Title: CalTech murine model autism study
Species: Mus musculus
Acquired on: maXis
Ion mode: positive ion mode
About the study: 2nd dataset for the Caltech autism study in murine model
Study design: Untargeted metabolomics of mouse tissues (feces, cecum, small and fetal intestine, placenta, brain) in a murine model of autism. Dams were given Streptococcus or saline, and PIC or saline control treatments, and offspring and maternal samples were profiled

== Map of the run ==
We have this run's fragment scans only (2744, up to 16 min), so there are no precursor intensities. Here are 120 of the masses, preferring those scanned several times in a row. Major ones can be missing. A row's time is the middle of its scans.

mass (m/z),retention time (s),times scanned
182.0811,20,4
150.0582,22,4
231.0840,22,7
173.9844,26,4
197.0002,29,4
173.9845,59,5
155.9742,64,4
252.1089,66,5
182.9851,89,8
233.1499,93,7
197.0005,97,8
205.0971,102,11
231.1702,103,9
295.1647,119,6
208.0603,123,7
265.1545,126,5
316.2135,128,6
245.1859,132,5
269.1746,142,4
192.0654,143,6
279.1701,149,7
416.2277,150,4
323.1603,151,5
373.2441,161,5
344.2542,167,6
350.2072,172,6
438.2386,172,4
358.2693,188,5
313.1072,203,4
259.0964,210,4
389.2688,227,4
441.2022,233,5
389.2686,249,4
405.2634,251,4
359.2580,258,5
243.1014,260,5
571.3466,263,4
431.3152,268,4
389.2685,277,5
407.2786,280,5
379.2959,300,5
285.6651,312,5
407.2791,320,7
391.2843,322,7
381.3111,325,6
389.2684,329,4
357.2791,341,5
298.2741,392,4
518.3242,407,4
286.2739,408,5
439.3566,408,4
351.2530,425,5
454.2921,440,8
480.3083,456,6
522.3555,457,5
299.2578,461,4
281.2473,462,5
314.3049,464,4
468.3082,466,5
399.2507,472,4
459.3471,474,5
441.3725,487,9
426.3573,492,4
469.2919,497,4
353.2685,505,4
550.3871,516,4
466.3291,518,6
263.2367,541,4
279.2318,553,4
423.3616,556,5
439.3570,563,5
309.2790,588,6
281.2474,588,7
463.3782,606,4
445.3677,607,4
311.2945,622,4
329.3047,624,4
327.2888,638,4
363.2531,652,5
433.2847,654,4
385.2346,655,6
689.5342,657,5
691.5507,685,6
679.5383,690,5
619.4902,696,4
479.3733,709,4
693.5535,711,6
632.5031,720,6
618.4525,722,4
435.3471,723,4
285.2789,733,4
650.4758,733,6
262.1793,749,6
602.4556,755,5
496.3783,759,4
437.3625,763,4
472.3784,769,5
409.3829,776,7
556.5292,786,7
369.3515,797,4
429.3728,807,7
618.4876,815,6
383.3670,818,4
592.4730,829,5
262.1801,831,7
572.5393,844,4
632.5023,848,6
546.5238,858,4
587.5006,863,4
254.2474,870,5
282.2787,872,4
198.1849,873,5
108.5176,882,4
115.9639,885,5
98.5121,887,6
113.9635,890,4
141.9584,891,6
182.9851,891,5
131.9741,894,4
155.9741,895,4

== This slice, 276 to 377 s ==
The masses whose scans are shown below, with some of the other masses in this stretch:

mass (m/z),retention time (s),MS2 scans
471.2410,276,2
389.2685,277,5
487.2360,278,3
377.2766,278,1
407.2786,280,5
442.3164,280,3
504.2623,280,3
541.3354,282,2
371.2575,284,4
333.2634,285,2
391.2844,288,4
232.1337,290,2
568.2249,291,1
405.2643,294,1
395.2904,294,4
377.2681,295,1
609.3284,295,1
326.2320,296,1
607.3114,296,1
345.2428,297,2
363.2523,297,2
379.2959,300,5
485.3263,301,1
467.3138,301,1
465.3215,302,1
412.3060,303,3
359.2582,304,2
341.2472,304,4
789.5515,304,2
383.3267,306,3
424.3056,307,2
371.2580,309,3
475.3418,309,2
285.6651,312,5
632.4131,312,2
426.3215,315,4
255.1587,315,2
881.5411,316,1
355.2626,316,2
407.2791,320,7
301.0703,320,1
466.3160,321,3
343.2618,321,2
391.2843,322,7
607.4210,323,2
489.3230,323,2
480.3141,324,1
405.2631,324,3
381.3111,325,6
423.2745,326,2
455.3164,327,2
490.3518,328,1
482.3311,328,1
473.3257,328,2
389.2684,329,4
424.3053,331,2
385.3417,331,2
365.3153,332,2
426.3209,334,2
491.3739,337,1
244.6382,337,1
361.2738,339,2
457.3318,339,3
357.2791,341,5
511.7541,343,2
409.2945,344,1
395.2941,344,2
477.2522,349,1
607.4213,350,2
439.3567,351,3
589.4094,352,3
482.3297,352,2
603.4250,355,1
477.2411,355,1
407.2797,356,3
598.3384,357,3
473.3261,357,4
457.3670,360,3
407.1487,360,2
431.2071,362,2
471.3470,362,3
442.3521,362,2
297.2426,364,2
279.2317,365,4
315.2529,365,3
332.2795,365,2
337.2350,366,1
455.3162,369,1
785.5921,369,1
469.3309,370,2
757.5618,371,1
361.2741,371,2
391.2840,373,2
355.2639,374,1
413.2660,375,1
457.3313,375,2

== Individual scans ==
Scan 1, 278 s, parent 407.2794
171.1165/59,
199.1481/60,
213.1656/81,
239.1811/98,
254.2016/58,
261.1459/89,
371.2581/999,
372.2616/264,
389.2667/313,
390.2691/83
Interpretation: Ion formula C24H39O5+; adduct and structure open. Class: Steroids and steroid derivatives.

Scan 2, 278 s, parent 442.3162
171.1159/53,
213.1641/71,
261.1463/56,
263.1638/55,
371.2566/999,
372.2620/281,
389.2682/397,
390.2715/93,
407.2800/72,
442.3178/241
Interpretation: Peaks explained: 407.2800 C24H39O5+, 389.2682 C24H37O4+, 371.2566 C24H35O3+. Tentatively alpha-Phocaecholic acid, CC(CC(O)C(=O)O)C1CCC2C3C(O)CC4CC(O)CCC4(C)C3CC(O)C12C or a related isomer (C24H40O6, [M+NH4]+). Class: Steroids and steroid derivatives.
Candidates for C24H40O6 [M+NH4]+, with the chance of each: alpha-Phocaecholic acid, CC(CC(O)C(=O)O)C1CCC2C3C(O)CC4CC(O)CCC4(C)C3CC(O)C12C: 0.28; CC(CC(O)C(=O)O)C1CC(O)C2C3C(O)CC4CC(O)CCC4(C)C3CCC12C: 0.11; 1b,3a,7b-Trihydroxy-5b-cholanoic acid, CC12CCC3C(C(O)CC4CC(O)CC(O)C43C)C1CCC2C(O)CCCC(=O)O: 0.08; CC(CCC(=O)O)C1CCC2C3C(O)CC4CC(O)CCC4(CO)C3CC(O)C12C: 0.04; CC(CCC(=O)O)C1(O)CCC2C3C(O)CC4CC(O)CCC4(C)C3CC(O)C21C: 0.03; not listed: 0.46

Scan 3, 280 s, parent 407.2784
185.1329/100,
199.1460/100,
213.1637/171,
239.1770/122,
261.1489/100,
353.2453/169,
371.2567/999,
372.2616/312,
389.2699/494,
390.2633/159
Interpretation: Precursor loses 2 H2O to 371.2567. Fragments: 371.2567 C24H35O3+, 261.1489 C16H21O3+, 213.1637 C16H21+, 185.1329 C14H17+. [M+H]+ of C24H38O5; probably 3-alpha-7-beta-12-keto, CC(CCC(=O)O)C1CCC2C3C(O)CC4CC(O)CCC4(C)C3CC(=O)C12C or a near isomer.

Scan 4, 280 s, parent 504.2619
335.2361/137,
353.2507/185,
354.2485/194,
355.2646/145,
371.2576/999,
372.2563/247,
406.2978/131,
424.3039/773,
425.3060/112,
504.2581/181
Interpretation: Precursor loses SO3 to 424.3039. Fragments: 372.2563 C20H38NO3S+, 354.2485 C16H36NO7+, 353.2507 C21H37O2S+. Tentative composition C24H42NO8S+.

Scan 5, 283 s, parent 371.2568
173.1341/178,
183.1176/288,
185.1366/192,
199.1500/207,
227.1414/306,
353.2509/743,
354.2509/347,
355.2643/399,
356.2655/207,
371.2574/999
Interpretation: Ion formula C24H35O3+; adduct and structure open. This scan alone may not settle the call.

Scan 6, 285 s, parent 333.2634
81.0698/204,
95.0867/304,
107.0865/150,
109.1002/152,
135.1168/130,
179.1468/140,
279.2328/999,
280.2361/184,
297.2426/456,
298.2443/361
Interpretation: Precursor loses 2 H2O to 297.2426, 3 H2O to 279.2328. Likely formula C18H36O5 ([M+H]+, ion C18H37O5+).

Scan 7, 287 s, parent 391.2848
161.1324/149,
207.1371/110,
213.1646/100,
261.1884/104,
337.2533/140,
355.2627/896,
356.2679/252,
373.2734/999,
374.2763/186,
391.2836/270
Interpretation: Assigned ions: 373.2734 C24H37O3+, 355.2627 C24H35O2+, 337.2533 C24H33O+, 207.1371 C13H19O2+, 161.1324 C12H17+. Ion formula C24H39O4+; adduct and structure open. Class: Steroids and steroid derivatives.

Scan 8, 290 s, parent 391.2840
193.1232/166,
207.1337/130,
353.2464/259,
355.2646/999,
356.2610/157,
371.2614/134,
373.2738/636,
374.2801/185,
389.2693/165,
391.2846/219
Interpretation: Precursor loses H2O to 373.2738. Ion formula C24H39O4+; adduct and structure open.

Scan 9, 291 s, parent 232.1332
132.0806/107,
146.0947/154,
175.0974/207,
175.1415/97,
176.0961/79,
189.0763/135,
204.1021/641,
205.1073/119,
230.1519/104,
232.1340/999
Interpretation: Precursor loses C2H4 to 204.1021. Likely formula C14H17NO2 ([M+H]+, ion C14H18NO2+).

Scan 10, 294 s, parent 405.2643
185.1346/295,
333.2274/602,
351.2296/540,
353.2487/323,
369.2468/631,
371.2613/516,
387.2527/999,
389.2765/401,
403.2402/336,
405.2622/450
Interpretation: Precursor loses H2O to 387.2527.

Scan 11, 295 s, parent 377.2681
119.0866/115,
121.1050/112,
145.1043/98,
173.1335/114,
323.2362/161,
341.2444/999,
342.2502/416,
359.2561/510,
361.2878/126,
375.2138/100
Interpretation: Precursor loses 3 H2O to 323.2362. Ion formula C23H37O4+; adduct and structure open.

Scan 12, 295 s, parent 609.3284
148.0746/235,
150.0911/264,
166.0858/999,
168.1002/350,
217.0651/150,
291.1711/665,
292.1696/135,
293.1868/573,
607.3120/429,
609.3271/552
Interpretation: Likely formula C33H44N4O7 ([M+H]+, ion C33H45N4O7+). Class: Tetrapyrroles and derivatives. This scan alone may not settle the call.

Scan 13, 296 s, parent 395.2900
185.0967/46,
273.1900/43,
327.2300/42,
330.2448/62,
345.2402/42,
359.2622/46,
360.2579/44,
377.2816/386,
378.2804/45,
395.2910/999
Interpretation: Tentative composition C22H39N2O4+.

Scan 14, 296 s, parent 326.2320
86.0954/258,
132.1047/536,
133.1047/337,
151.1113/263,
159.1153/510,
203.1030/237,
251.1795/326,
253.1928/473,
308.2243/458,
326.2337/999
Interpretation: Tentative composition C18H32NO4+. Much of the strong signal is not assigned to this ion.

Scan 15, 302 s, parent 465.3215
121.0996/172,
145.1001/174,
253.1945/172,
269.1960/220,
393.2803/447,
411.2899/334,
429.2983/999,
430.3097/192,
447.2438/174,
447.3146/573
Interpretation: Precursor loses 3 H2O to 411.2899. Tentative composition C27H45O6+.

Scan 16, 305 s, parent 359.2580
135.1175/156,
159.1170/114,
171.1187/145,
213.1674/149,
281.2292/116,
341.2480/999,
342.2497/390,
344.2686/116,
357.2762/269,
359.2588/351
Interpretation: Ion formula C23H35O3+; adduct and structure open. Class: Steroids and steroid derivatives. Possibly formed in the source.

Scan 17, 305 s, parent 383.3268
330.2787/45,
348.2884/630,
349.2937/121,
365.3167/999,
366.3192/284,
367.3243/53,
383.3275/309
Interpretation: Likely formula C22H42N2O3 ([M+H]+, ion C22H43N2O3+).

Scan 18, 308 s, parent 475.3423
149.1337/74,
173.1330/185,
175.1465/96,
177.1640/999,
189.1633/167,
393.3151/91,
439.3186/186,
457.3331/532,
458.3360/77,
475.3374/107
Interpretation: Peaks explained: 393.3151 C28H41O+, 189.1633 C14H21+, 177.1640 C13H21+, 173.1330 C13H17+. Likely formula C29H46O5 ([M+H]+, ion C29H47O5+).

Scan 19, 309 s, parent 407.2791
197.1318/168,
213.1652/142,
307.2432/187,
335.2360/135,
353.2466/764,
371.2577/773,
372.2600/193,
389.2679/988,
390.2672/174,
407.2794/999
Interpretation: Ion formula C24H39O5+; adduct and structure open. Class: Steroids and steroid derivatives. Possibly formed in the source.

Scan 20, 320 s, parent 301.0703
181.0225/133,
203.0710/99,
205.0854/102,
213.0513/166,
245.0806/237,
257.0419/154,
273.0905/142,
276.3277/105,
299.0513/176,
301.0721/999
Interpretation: Assigned product ions: 245.0806 C14H13O4+, 203.0710 C12H11O3+. Ion formula C16H13O6+; adduct and structure open.

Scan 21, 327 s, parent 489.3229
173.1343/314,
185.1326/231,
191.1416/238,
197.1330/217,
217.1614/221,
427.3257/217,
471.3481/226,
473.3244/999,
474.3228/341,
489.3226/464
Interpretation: Unknown.

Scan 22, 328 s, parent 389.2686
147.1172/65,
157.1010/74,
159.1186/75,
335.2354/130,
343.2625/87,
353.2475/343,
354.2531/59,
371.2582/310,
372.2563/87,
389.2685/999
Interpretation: Fragments: 371.2582 C24H35O3+, 353.2475 C24H33O2+, 343.2625 C23H35O2+, 157.1010 C12H13+, 147.1172 C11H15+. Ion formula C24H37O4+; adduct and structure open. Class: Steroids and steroid derivatives.

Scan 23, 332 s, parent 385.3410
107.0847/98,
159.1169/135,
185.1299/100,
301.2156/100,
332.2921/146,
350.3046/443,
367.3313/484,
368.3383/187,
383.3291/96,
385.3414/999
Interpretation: Precursor loses H2O to 367.3313, H2O + NH3 to 350.3046. Ion formula C22H45N2O3+; adduct and structure open. This scan alone may not settle the call.

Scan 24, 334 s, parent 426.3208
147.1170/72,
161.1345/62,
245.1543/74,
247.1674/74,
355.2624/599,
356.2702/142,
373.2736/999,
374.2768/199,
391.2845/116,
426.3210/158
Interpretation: Fragment formulas: 391.2845 C24H39O4+, 373.2736 C24H37O3+, 355.2624 C24H35O2+, 147.1170 C11H15+. [M+NH4]+ of C24H40O5: cholic acid, CC(CCC(=O)O)C1CCC2C3C(O)CC4CC(O)CCC4(C)C3CC(O)C12C, or an isomer much like it. Class: Steroids and steroid derivatives.
Candidates for C24H40O5 [M+NH4]+, with the chance of each: cholic acid, CC(CCC(=O)O)C1CCC2C3C(O)CC4CC(O)CCC4(C)C3CC(O)C12C: 0.36; Muricholic acid, CC(CCC(=O)O)C1CCC2C3C(O)C(O)C4CC(O)CCC4(C)C3CCC12C: 0.16; 1,3,12-Trihydroxycholan-24-oic acid, CC(CCC(=O)O)C1CCC2C3CCC4CC(O)CC(O)C4(C)C3CC(O)C12C: 0.05; avicholic acid, CC(CCC(=O)O)C1C(O)CC2C3C(O)CC4CC(O)CCC4(C)C3CCC21C: 0.04; 6a,12a-Dihydroxylithocholic acid, CC(CCC(=O)O)C1CCC2C3CC(O)C4CC(O)CCC4(C)C3CC(O)C12C: 0.04; not listed: 0.35

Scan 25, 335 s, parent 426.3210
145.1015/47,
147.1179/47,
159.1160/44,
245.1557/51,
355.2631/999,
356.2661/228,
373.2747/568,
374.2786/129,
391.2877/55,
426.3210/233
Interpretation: Fragments: 355.2631 C24H35O2+, 145.1015 C11H13+. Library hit: cholic acid; C24H40O5; [M+NH4]+; CC(CCC(=O)O)C1CCC2C3C(O)CC4CC(O)CCC4(C)C3CC(O)C12C. Belongs to Lipids and lipid-like molecules / Steroids and steroid derivatives.

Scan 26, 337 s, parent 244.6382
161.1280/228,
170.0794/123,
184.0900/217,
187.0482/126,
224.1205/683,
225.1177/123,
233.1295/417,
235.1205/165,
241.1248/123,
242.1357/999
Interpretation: No confident match or formula.

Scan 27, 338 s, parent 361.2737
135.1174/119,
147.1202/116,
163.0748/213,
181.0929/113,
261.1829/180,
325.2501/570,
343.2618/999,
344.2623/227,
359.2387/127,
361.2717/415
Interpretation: Precursor loses H2O to 343.2618. Ion formula C23H37O3+; adduct and structure open.

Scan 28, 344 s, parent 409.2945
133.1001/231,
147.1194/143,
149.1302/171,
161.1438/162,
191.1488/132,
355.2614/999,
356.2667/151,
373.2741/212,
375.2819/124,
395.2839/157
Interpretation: Precursor loses 2 H2O to 373.2741. Ion formula C24H41O5+; adduct and structure open.

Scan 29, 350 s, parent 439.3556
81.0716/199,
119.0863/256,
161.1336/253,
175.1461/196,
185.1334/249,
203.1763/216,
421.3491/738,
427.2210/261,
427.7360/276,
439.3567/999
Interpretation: Tentative composition C30H47O2+. Much of the strong signal is not assigned to this ion.

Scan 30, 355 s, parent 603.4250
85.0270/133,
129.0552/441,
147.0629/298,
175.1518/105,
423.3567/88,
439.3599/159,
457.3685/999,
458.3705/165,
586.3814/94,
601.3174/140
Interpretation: Ion formula C36H59O7+; adduct and structure open.

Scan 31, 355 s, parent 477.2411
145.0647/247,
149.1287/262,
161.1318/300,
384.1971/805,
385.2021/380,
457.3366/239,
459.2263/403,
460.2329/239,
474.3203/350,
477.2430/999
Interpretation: By mass alone: 161.1318 C12H17+, 149.1287 C6H17N2O2+.

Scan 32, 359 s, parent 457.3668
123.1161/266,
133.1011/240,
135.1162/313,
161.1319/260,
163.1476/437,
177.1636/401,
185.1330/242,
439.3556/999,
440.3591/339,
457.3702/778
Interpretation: Precursor loses H2O to 439.3556. Ranked ion formulas (unconfirmed): C30H49O3+ 0.97. Assuming C30H49O3+: fragments: 439.3556 C30H47O2+, 177.1636 C13H21+, 163.1476 C12H19+.

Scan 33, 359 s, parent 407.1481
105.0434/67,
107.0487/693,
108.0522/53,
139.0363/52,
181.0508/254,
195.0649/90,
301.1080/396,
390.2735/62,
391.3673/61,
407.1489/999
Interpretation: Likely formula C24H22O6 ([M+H]+, ion C24H23O6+). This scan alone may not settle the call.
Candidates for C24H22O6 [M+H]+, with the chance of each: COc1ccc(C2c3ccc(O)cc3OCC2c2ccc(O)cc2)c(O)c1C(C)=O: 0.23; COc1cc(O)c(C(C)=O)cc1C1CC(c2ccc(O)cc2)Oc2cc(O)ccc21: 0.06; COc1cc(O)c(C(C)=O)cc1C1c2ccc(O)cc2OCC1c1ccc(O)cc1: 0.05; COc1ccc(C2CC(c3ccc(O)cc3)Oc3cc(O)ccc32)c(O)c1C(C)=O: 0.04; not listed: 0.62

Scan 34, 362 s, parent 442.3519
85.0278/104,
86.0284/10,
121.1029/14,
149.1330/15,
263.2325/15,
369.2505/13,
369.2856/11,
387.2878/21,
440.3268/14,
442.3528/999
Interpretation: [M+H]+ of CAR 18:1;O, C25H47NO5 (rule-based lipid annotation).

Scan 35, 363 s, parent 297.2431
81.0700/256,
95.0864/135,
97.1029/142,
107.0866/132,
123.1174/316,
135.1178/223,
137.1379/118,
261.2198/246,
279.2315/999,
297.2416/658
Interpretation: Peaks explained: 279.2315 C18H31O2+, 123.1174 C9H15+. Ion formula C18H33O3+; adduct and structure open. Possibly formed in the source.

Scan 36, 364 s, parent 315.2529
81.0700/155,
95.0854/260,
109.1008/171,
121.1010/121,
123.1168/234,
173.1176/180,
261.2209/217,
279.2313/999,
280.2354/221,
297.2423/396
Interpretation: Ion formula C18H35O4+; adduct and structure open.

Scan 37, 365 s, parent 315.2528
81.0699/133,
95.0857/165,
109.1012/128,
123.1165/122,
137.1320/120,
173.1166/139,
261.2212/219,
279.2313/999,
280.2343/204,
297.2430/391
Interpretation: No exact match. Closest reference: 3a,4b,7a-trihydroxy-5b-cholanoic acid, CC(CCC(=O)O)C1CCC2C3C(O)CC4C(O)C(O)CCC4(C)C3CCC12C ([M+H-H2O]+ 391.2843), shifted by -76.0313 (-C6H4). That gives C18H35O4+. The link is tentative.

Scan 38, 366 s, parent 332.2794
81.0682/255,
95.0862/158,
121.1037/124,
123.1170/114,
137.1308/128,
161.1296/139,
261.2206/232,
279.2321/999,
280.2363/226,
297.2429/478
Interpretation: Ion formula C18H38NO4+; adduct and structure open. Another ion of the same compound would help confirm this.

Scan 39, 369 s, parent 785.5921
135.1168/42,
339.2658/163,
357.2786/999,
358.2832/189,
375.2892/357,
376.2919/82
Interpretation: Fragments: 375.2892 C24H39O3+, 357.2786 C24H37O2+, 135.1168 C10H15+. Ion formula C48H81O8+; adduct and structure open. Class: Steroids and steroid derivatives.

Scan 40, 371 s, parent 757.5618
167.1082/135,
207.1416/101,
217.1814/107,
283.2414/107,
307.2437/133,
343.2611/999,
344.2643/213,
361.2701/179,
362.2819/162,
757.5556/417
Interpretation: Tentative composition C46H77O8+.

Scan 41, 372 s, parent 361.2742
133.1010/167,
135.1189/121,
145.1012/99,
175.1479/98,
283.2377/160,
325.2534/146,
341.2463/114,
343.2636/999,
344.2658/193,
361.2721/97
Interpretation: Ion formula C23H37O3+; adduct and structure open.

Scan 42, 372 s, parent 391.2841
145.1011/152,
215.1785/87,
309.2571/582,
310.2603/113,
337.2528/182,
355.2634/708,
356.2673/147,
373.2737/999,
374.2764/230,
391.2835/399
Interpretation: Peaks explained: 373.2737 C24H37O3+, 355.2634 C24H35O2+, 309.2571 C23H33+. [M+H]+, C24H38O4, CC(CCC(=O)O)C1CCC2C3CCC4CC(O)CCC4(C)C3CC(=O)C12C, 12-Ketolithocholic acid [level 2]. Belongs to Lipids and lipid-like molecules > Steroids and steroid derivatives.

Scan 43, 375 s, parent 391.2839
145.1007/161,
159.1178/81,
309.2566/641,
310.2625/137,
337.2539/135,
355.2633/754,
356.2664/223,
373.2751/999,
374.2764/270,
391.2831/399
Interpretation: Neutral losses: H4O2 (two waters) to 355.2633. [M+H]+, C24H38O4, CC(CCC(=O)O)C1CCC2C3CCC4CC(O)CCC4(C)C3CC(=O)C12C, 12-Ketolithocholic acid [level 2]. Class: Lipids and lipid-like molecules > Steroids and steroid derivatives.

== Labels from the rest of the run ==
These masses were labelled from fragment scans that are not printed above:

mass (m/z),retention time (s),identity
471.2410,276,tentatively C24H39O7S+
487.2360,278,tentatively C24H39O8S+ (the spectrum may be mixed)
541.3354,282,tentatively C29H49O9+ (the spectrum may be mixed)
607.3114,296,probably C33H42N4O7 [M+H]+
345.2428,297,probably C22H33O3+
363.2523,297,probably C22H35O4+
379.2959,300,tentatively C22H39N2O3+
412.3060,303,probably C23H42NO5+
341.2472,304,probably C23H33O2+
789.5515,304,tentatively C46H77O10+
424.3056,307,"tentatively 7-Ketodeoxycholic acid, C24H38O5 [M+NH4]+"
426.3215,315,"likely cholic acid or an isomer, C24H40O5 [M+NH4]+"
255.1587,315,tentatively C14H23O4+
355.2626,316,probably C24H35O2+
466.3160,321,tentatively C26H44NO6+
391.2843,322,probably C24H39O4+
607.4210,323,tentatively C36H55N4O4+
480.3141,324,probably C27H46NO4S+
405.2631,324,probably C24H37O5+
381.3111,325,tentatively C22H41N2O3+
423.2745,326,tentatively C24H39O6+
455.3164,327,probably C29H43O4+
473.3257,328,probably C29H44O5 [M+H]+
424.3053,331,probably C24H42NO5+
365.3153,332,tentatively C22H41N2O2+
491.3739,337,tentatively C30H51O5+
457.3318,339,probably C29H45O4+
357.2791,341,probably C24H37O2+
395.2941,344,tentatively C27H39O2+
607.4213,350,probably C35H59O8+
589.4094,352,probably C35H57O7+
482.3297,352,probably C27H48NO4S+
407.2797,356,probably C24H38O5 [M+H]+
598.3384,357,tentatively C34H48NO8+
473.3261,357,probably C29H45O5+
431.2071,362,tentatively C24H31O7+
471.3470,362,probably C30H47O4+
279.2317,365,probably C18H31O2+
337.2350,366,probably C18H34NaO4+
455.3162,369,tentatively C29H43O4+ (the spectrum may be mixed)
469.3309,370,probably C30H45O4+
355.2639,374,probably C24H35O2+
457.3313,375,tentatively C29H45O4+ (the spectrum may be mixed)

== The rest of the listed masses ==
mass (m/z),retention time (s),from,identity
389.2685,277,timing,probably [M+H-H2O]+ of the molecule that gives 407.2786 (likely 3-alpha-7-beta-12-keto or an isomer)
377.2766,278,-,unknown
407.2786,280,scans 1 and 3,"likely 3-alpha-7-beta-12-keto or an isomer, C24H38O5 [M+H]+"
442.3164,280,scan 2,"tentatively alpha-Phocaecholic acid or an isomer, C24H40O6 [M+NH4]+"
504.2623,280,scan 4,tentatively C24H42NO8S+
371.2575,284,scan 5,probably C24H35O3+
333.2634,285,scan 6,probably C18H36O5 [M+H]+
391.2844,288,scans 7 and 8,C24H39O4+
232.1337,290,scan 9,probably C14H17NO2 [M+H]+
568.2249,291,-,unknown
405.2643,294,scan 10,unknown
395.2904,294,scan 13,tentatively C22H39N2O4+
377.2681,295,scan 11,probably C23H37O4+
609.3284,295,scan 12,probably C33H44N4O7 [M+H]+
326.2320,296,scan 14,tentatively C18H32NO4+ (the spectrum may be mixed)
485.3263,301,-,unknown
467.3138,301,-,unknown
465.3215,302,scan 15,tentatively C27H45O6+
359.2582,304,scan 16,C23H35O3+
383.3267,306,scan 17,probably C22H42N2O3 [M+H]+
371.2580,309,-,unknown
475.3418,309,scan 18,probably C29H46O5 [M+H]+
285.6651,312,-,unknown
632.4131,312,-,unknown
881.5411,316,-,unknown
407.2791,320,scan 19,C24H39O5+
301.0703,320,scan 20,probably C16H13O6+
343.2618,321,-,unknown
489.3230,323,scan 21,unknown
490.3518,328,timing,probably [M+NH4]+ of the molecule that gives 473.3257 (C29H44O5)
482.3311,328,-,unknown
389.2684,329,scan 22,C24H37O4+
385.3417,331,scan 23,probably C22H45N2O3+
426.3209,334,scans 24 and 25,"cholic acid or an isomer, C24H40O5 [M+NH4]+"
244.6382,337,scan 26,unknown
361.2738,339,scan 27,probably C23H37O3+
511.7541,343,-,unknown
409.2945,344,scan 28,probably C24H41O5+
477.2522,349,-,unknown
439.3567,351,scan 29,tentatively C30H47O2+ (the spectrum may be mixed)
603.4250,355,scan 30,C36H59O7+
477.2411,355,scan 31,unknown
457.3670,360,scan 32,unknown
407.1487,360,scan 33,probably C24H22O6 [M+H]+
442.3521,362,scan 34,"CAR 18:1;O, C25H47NO5 [M+H]+"
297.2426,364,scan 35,C18H33O3+
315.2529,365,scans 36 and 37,C18H35O4+
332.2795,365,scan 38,probably C18H38NO4+
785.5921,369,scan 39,C48H81O8+
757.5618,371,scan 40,tentatively C46H77O8+
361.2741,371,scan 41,C23H37O3+
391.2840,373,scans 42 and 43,"putatively 12-Ketolithocholic acid, C24H38O4 [M+H]+"
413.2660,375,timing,probably [M+Na]+ of the molecule that gives 391.2840 (putatively 12-Ketolithocholic acid)

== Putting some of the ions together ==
- At 280 s, 2 masses probably come from one molecule, likely 3-alpha-7-beta-12-keto or an isomer (C24H38O5): 407.2786 [M+H]+ and 389.2685 [M+H-H2O]+.
- At 328 s, 2 masses probably come from one molecule, C29H44O5: 473.3257 [M+H]+ and 490.3518 [M+NH4]+.
- At 373 s, 2 masses probably come from one molecule, putatively 12-Ketolithocholic acid (C24H38O4): 391.2840 [M+H]+ and 413.2660 [M+Na]+.